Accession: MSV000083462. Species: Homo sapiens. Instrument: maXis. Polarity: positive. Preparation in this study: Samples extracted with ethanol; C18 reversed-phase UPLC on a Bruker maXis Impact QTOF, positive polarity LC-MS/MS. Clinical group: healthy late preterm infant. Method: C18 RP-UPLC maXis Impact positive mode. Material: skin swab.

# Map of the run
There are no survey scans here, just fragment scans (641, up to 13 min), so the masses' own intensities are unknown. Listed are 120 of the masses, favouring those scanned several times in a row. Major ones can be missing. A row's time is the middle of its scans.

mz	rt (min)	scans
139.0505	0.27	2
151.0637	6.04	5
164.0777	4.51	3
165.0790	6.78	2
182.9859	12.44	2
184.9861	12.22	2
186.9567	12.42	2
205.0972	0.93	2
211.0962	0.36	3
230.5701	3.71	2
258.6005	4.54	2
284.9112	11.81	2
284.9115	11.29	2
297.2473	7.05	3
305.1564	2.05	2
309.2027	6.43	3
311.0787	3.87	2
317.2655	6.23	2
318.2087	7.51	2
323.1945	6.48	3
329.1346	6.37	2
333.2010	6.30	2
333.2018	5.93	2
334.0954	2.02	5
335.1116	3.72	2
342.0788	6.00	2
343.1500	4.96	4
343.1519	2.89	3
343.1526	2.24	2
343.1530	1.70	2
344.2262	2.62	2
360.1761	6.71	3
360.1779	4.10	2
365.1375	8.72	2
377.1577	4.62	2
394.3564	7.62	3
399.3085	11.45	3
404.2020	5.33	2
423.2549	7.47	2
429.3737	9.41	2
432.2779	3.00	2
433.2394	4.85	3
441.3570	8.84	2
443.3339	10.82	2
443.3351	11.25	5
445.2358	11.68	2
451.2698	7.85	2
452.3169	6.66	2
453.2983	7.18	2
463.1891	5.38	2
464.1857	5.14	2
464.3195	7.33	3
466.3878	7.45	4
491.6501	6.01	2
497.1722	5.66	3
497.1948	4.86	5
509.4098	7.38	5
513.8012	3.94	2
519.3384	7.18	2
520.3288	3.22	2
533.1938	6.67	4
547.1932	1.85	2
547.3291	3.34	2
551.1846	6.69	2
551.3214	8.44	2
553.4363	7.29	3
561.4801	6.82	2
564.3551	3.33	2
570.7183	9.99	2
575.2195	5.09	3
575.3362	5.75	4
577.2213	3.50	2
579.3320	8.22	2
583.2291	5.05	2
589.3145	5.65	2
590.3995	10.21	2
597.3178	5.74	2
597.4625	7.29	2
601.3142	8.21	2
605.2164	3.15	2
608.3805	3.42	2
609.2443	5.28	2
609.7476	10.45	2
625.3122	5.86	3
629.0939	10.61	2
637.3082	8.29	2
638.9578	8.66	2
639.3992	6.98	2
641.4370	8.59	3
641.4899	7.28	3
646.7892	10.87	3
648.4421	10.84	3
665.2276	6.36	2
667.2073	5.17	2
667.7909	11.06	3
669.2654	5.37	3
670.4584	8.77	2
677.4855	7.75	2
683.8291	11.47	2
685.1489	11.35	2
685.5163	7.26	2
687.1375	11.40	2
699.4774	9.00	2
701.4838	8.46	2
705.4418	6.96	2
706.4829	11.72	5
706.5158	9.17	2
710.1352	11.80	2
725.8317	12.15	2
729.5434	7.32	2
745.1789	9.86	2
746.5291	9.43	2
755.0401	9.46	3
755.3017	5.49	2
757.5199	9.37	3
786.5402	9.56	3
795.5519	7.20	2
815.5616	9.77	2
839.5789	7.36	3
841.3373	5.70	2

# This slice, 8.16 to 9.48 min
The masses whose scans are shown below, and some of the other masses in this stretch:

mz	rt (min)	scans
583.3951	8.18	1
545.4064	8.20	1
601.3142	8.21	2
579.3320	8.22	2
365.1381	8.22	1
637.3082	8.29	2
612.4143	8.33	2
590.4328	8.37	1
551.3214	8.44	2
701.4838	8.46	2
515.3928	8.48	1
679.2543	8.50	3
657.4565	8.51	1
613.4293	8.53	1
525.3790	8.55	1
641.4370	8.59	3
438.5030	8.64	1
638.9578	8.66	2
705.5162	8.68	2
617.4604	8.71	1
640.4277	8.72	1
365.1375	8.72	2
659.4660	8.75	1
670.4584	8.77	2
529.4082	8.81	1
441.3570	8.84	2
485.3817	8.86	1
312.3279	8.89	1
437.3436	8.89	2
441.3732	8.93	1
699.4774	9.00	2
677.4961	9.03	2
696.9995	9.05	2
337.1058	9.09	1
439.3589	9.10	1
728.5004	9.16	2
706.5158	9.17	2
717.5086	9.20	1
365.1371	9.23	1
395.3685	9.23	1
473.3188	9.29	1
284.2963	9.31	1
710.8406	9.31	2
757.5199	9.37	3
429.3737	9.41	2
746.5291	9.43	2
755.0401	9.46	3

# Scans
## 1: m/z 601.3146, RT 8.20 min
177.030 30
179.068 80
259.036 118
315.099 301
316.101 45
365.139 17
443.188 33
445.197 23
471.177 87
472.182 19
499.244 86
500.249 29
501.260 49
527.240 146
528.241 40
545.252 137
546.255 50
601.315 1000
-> Ion C28H51NaO10P+, likely [M+Na]+ of C28H51O10P; structure open. This scan alone may not settle the call.
Assigned peaks:
  601.315 precursor
  545.252 C24H43NaO10P+
  527.240 C24H41NaO9P+
  471.177 C20H33NaO9P+

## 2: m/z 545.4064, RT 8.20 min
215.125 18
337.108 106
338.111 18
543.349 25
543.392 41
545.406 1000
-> Ion formula probably C28H58NaO8+. This ion alone may not settle the call.

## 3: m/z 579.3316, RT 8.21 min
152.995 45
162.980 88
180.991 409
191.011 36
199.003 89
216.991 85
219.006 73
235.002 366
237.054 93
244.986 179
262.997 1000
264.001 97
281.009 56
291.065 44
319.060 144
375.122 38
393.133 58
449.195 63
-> Comes out with scan 1, and together they fit one molecule, C28H51O10P, as [M+Na]+ there and [M+H]+ here. That would make the ion C28H52O10P+.

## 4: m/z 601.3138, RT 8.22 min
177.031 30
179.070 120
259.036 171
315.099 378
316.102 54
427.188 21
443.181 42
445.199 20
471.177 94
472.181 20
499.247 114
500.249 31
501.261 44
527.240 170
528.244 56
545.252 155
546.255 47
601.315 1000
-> Ion C28H51NaO10P+, likely [M+Na]+ of C28H51O10P; structure open. This scan alone may not settle the call.
Assigned peaks:
  601.315 precursor
  545.252 C24H43NaO10P+
  527.240 C24H41NaO9P+
  471.177 C20H33NaO9P+
  443.181 C19H33NaO8P+
  427.188 C19H33NaO7P+

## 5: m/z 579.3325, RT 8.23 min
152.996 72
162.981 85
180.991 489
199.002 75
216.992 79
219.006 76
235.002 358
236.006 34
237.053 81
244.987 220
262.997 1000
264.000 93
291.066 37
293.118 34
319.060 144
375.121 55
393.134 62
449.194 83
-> Appears at about the same time as scan 1, and together they fit one molecule, C28H51O10P, as [M+Na]+ there and [M+H]+ here. So this ion is probably C28H52O10P+.

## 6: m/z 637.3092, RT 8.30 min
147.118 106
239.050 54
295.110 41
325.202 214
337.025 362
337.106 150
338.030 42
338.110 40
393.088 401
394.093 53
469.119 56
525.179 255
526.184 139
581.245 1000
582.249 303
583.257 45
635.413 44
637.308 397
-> Precursor loses C4H8 to 581.245. Formula candidates: C29H49O15+ 0.23.

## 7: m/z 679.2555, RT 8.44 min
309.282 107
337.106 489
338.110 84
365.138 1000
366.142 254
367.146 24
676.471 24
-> Formula candidates: C28H43N2O17+ 0.12; C31H44NaO15+ 0.10; C26H48O18P+ 0.10.

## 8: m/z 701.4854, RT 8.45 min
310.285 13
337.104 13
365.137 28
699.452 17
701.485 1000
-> Ion formula probably C36H70NaO11+. This scan alone may not settle the call.

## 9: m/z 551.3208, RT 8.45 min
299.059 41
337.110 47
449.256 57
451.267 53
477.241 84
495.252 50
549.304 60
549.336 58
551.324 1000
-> Ion C28H48NaO9+, likely [M+Na]+ of C28H48O9; structure open. This ion alone may not settle the call.
Assigned peaks:
  551.324 precursor
  495.252 C24H40NaO9+
  477.241 C24H38NaO8+

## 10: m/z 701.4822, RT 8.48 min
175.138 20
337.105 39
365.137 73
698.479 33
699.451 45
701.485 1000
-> Ion formula probably C36H70NaO11+. This scan alone may not settle the call.

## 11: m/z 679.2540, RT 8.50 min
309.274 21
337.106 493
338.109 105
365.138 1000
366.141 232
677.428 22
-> Formula candidates: C40H39O10+ 0.21; C38H40NaO10+ 0.19.

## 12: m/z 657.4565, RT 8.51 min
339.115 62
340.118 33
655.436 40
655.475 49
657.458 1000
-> The ion is C34H66NaO10+. This scan alone may not settle the call.

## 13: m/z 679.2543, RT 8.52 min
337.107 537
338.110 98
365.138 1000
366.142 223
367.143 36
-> Formula candidates: C40H39O10+ 0.18.

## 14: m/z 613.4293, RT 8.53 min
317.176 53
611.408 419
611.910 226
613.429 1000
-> The ion is C32H62NaO9+. This ion alone may not settle the call.

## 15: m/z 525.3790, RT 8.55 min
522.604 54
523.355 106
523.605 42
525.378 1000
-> Ion formula probably C28H54NaO7+. This scan alone may not settle the call.

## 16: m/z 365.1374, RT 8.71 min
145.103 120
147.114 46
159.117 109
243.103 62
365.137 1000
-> Ion formula probably C20H22NaO5+.
Assigned peaks:
  365.137 precursor
  243.103 C15H15O3+
  145.103 C11H13+

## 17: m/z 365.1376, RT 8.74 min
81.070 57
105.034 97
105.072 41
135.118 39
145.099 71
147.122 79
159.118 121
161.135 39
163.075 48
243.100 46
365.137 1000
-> Ion formula probably C20H22NaO5+. This scan alone may not settle the call.
Assigned peaks:
  365.137 precursor
  159.118 C12H15+
  135.118 C10H15+
  105.034 C7H5O+
  81.070 C6H9+

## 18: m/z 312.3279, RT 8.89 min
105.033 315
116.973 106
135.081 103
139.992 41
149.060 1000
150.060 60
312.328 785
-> The ion is C20H42NO+. This scan alone may not settle the call.

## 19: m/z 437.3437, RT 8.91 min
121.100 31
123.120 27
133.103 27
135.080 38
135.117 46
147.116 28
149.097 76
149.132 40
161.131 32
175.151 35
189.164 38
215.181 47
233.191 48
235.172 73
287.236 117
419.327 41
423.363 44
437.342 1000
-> The ion is C30H45O2+. This scan alone may not settle the call.
Assigned peaks:
  437.342 precursor
  419.327 C30H43O+
  287.236 C20H31O+
  235.172 C15H23O2+
  233.191 C16H25O+
  215.181 C16H23+
  189.164 C14H21+
  161.131 C12H17+
  149.132 C11H17+
  149.097 C10H13O+
  147.116 C11H15+
  135.117 C10H15+
  135.080 C9H11O+
  133.103 C10H13+
  121.100 C9H13+
Ranked candidates for C30H44O2 [M+H]+:
  CC1CCC2(C)CCC3(C)C(=CC(=O)C4C5(C)C=CC(=O)C(C)(C)C5CCC43C)C2C1C (in silico): 5%
  CC1(C)CCC2(C)CCC3(C)C(=CC(=O)C4C5(C)C=CC(=O)C(C)(C)C5CCC43C)C2C1 (in silico): 5%
  other: 90%

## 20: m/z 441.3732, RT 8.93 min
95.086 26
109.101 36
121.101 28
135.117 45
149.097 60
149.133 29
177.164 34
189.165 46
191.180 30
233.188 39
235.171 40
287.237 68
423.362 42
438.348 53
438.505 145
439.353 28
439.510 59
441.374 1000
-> Ion C30H49O2+, likely [M+H]+ of C30H48O2; structure open. This scan alone may not settle the call.
Assigned peaks:
  441.374 precursor
  423.362 C30H47O+
  287.237 C20H31O+
  235.171 C15H23O2+
  233.188 C16H25O+
  191.180 C14H23+
  189.165 C14H21+
  177.164 C13H21+
  149.133 C11H17+
  149.097 C10H13O+
  135.117 C10H15+
  121.101 C9H13+
  109.101 C8H13+
  95.086 C7H11+
Ranked candidates for C30H48O2 [M+H]+:
  11-oxo-alpha-amyrin, CC1CCC2(C)CCC3(C)C(=CC(=O)C4C5(C)CCC(O)C(C)(C)C5CCC43C)C2C1C: 12%
  11-oxo-beta-amyrin, CC1(C)CCC2(C)CCC3(C)C(=CC(=O)C4C5(C)CCC(O)C(C)(C)C5CCC43C)C2C1: 10%
  other: 78%

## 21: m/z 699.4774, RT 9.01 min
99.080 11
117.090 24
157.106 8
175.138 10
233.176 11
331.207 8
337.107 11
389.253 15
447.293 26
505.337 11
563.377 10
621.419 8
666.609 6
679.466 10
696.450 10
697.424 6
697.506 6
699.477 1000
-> Ion formula probably C38H69NO8P+. What was isolated is the M+1 isotope of that ion.

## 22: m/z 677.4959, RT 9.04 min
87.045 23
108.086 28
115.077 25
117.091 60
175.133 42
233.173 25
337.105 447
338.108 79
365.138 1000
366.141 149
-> Formula candidates: C38H70NaO8+ 0.21.

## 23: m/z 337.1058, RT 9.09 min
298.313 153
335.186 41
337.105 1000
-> Ion formula probably C18H18NaO5+. This scan alone may not settle the call.

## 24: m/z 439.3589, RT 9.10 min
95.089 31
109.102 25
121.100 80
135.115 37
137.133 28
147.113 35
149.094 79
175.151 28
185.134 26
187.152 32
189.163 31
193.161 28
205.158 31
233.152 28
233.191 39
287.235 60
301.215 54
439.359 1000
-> Ion C30H47O2+, likely [M+H]+ of C30H46O2; structure open.
Assigned peaks:
  439.359 precursor
  301.215 C20H29O2+
  287.235 C20H31O+
  233.191 C16H25O+
  233.152 C15H21O2+
  205.158 C14H21O+
  193.161 C13H21O+
  189.163 C14H21+
  185.134 C14H17+
  137.133 C10H17+
  121.100 C9H13+
  109.102 C8H13+
Ranked candidates for C30H46O2 [M+H]+:
  CC1(CO)CCC2(C)CCC3(C)C(=CC(=O)C4C5(C)CC=CC(C)(C)C5CCC43C)C2C1: 13%
  Olean-12-ene-3,11-dione, CC1(C)CCC2(C)CCC3(C)C(=CC(=O)C4C5(C)CCC(=O)C(C)(C)C5CCC43C)C2C1: 9%
  CC1=CCC2(C)CCC3(C)C(=CC(=O)C4C5(C)CCC(O)C(C)(C)C5CCC43C)C2C1C: 6%
  other: 72%

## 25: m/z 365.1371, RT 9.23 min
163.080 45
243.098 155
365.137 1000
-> Ion formula probably C20H22NaO5+. This scan alone may not settle the call.
Assigned peaks:
  365.137 precursor
  243.098 C13H16NaO3+
Ranked candidates for C20H22O5 [M+Na]+:
  2-(2-benzoyloxypropoxy)propyl benzoate, CC(COC(=O)c1ccccc1)OCC(C)OC(=O)c1ccccc1: 22%
  3-(3-benzoyloxypropoxy)propyl benzoate, O=C(OCCCOCCCOC(=O)c1ccccc1)c1ccccc1: 12%
  [2,2-bis(hydroxymethyl)-5-oxo-5-phenylpentyl] benzoate, O=C(CCC(CO)(CO)COC(=O)c1ccccc1)c1ccccc1: 8%
  other: 58%

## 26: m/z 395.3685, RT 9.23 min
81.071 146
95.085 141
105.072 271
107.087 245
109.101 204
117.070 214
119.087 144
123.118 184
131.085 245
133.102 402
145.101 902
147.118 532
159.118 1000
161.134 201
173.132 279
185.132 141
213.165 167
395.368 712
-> Ion C29H47+, likely [M+H-2H2O]+ of C29H50O2; structure open. Class: Steroids and steroid derivatives.
Assigned peaks:
  395.368 precursor
  213.165 C16H21+
  185.132 C14H17+
  173.132 C13H17+
  161.134 C12H17+
  159.118 C12H15+
  147.118 C11H15+
  145.101 C11H13+
  133.102 C10H13+
  131.085 C10H11+
  123.118 C9H15+
  119.087 C9H11+
  117.070 C9H9+
  109.101 C8H13+
  107.087 C8H11+
  105.072 C8H9+
  95.085 C7H11+
  81.071 C6H9+

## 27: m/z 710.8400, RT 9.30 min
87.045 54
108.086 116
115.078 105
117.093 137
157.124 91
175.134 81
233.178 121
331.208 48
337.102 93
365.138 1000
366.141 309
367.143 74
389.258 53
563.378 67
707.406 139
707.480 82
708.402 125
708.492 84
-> Low-mass fragments fit 117.093 C6H13O2+, 87.045 C4H7O2+.

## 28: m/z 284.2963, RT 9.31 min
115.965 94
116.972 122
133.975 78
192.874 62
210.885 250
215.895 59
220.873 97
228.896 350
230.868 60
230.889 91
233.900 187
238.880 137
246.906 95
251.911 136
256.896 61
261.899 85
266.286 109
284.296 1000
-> Likely inorganic or metal-containing ion.

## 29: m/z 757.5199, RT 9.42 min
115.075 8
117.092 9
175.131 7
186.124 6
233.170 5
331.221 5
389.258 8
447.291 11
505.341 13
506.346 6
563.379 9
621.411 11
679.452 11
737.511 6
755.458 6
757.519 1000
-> Ion formula probably C42H75N2NaO6P+. This ion alone may not settle the call.
Assigned peaks:
  757.519 precursor
  186.124 C11H17NNa+
  175.131 C9H19O3+
  117.092 C6H13O2+
  115.075 C6H11O2+

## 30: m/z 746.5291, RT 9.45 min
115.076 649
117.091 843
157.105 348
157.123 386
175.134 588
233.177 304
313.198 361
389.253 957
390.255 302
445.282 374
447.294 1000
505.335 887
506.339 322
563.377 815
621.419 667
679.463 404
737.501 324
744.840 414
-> Formula candidates: C40H77NO9P+ 0.18.

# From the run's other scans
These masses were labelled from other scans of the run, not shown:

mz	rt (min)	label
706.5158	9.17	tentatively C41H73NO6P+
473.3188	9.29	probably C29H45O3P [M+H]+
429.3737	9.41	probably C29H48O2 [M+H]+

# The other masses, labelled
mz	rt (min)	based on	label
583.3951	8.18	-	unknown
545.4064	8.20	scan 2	tentatively C28H58NaO8+
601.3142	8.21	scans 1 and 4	probably C28H51O10P [M+Na]+
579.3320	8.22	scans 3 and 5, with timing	probably [M+H]+ of the molecule that gives 601.3142 (C28H51O10P)
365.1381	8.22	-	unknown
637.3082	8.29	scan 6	unknown
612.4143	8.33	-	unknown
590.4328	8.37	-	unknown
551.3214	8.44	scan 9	probably C28H48O9 [M+Na]+
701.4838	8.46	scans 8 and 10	tentatively C36H70NaO11+
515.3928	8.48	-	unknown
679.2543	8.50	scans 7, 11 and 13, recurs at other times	unknown (perhaps background, or a peak's tail)
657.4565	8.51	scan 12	probably C34H66NaO10+
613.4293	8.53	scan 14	probably C32H62NaO9+
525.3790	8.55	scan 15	tentatively C28H54NaO7+
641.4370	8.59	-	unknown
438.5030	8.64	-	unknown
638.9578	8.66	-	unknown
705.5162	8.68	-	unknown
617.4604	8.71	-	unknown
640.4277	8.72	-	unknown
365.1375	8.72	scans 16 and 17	tentatively C20H22NaO5+
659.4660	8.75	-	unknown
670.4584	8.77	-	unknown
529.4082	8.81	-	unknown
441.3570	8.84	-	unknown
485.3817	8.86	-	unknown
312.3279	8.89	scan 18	probably C20H42NO+
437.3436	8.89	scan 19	probably C30H45O2+
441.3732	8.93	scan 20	probably C30H48O2 [M+H]+
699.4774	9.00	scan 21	perhaps an isotope peak of C38H69NO8P+
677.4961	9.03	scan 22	unknown
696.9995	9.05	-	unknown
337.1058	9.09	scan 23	tentatively C18H18NaO5+
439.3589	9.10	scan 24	probably C30H46O2 [M+H]+
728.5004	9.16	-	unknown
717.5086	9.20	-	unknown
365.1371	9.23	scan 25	tentatively C20H22NaO5+
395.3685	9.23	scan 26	probably C29H50O2 [M+H-2H2O]+
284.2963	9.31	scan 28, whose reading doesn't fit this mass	unknown
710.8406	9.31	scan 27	unknown
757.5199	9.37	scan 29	tentatively C42H75N2NaO6P+
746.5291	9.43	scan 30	unknown
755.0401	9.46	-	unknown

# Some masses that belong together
- At 8.21 min, 2 masses probably come from one molecule, C28H51O10P: 601.3142 [M+Na]+ and 579.3320 [M+H]+.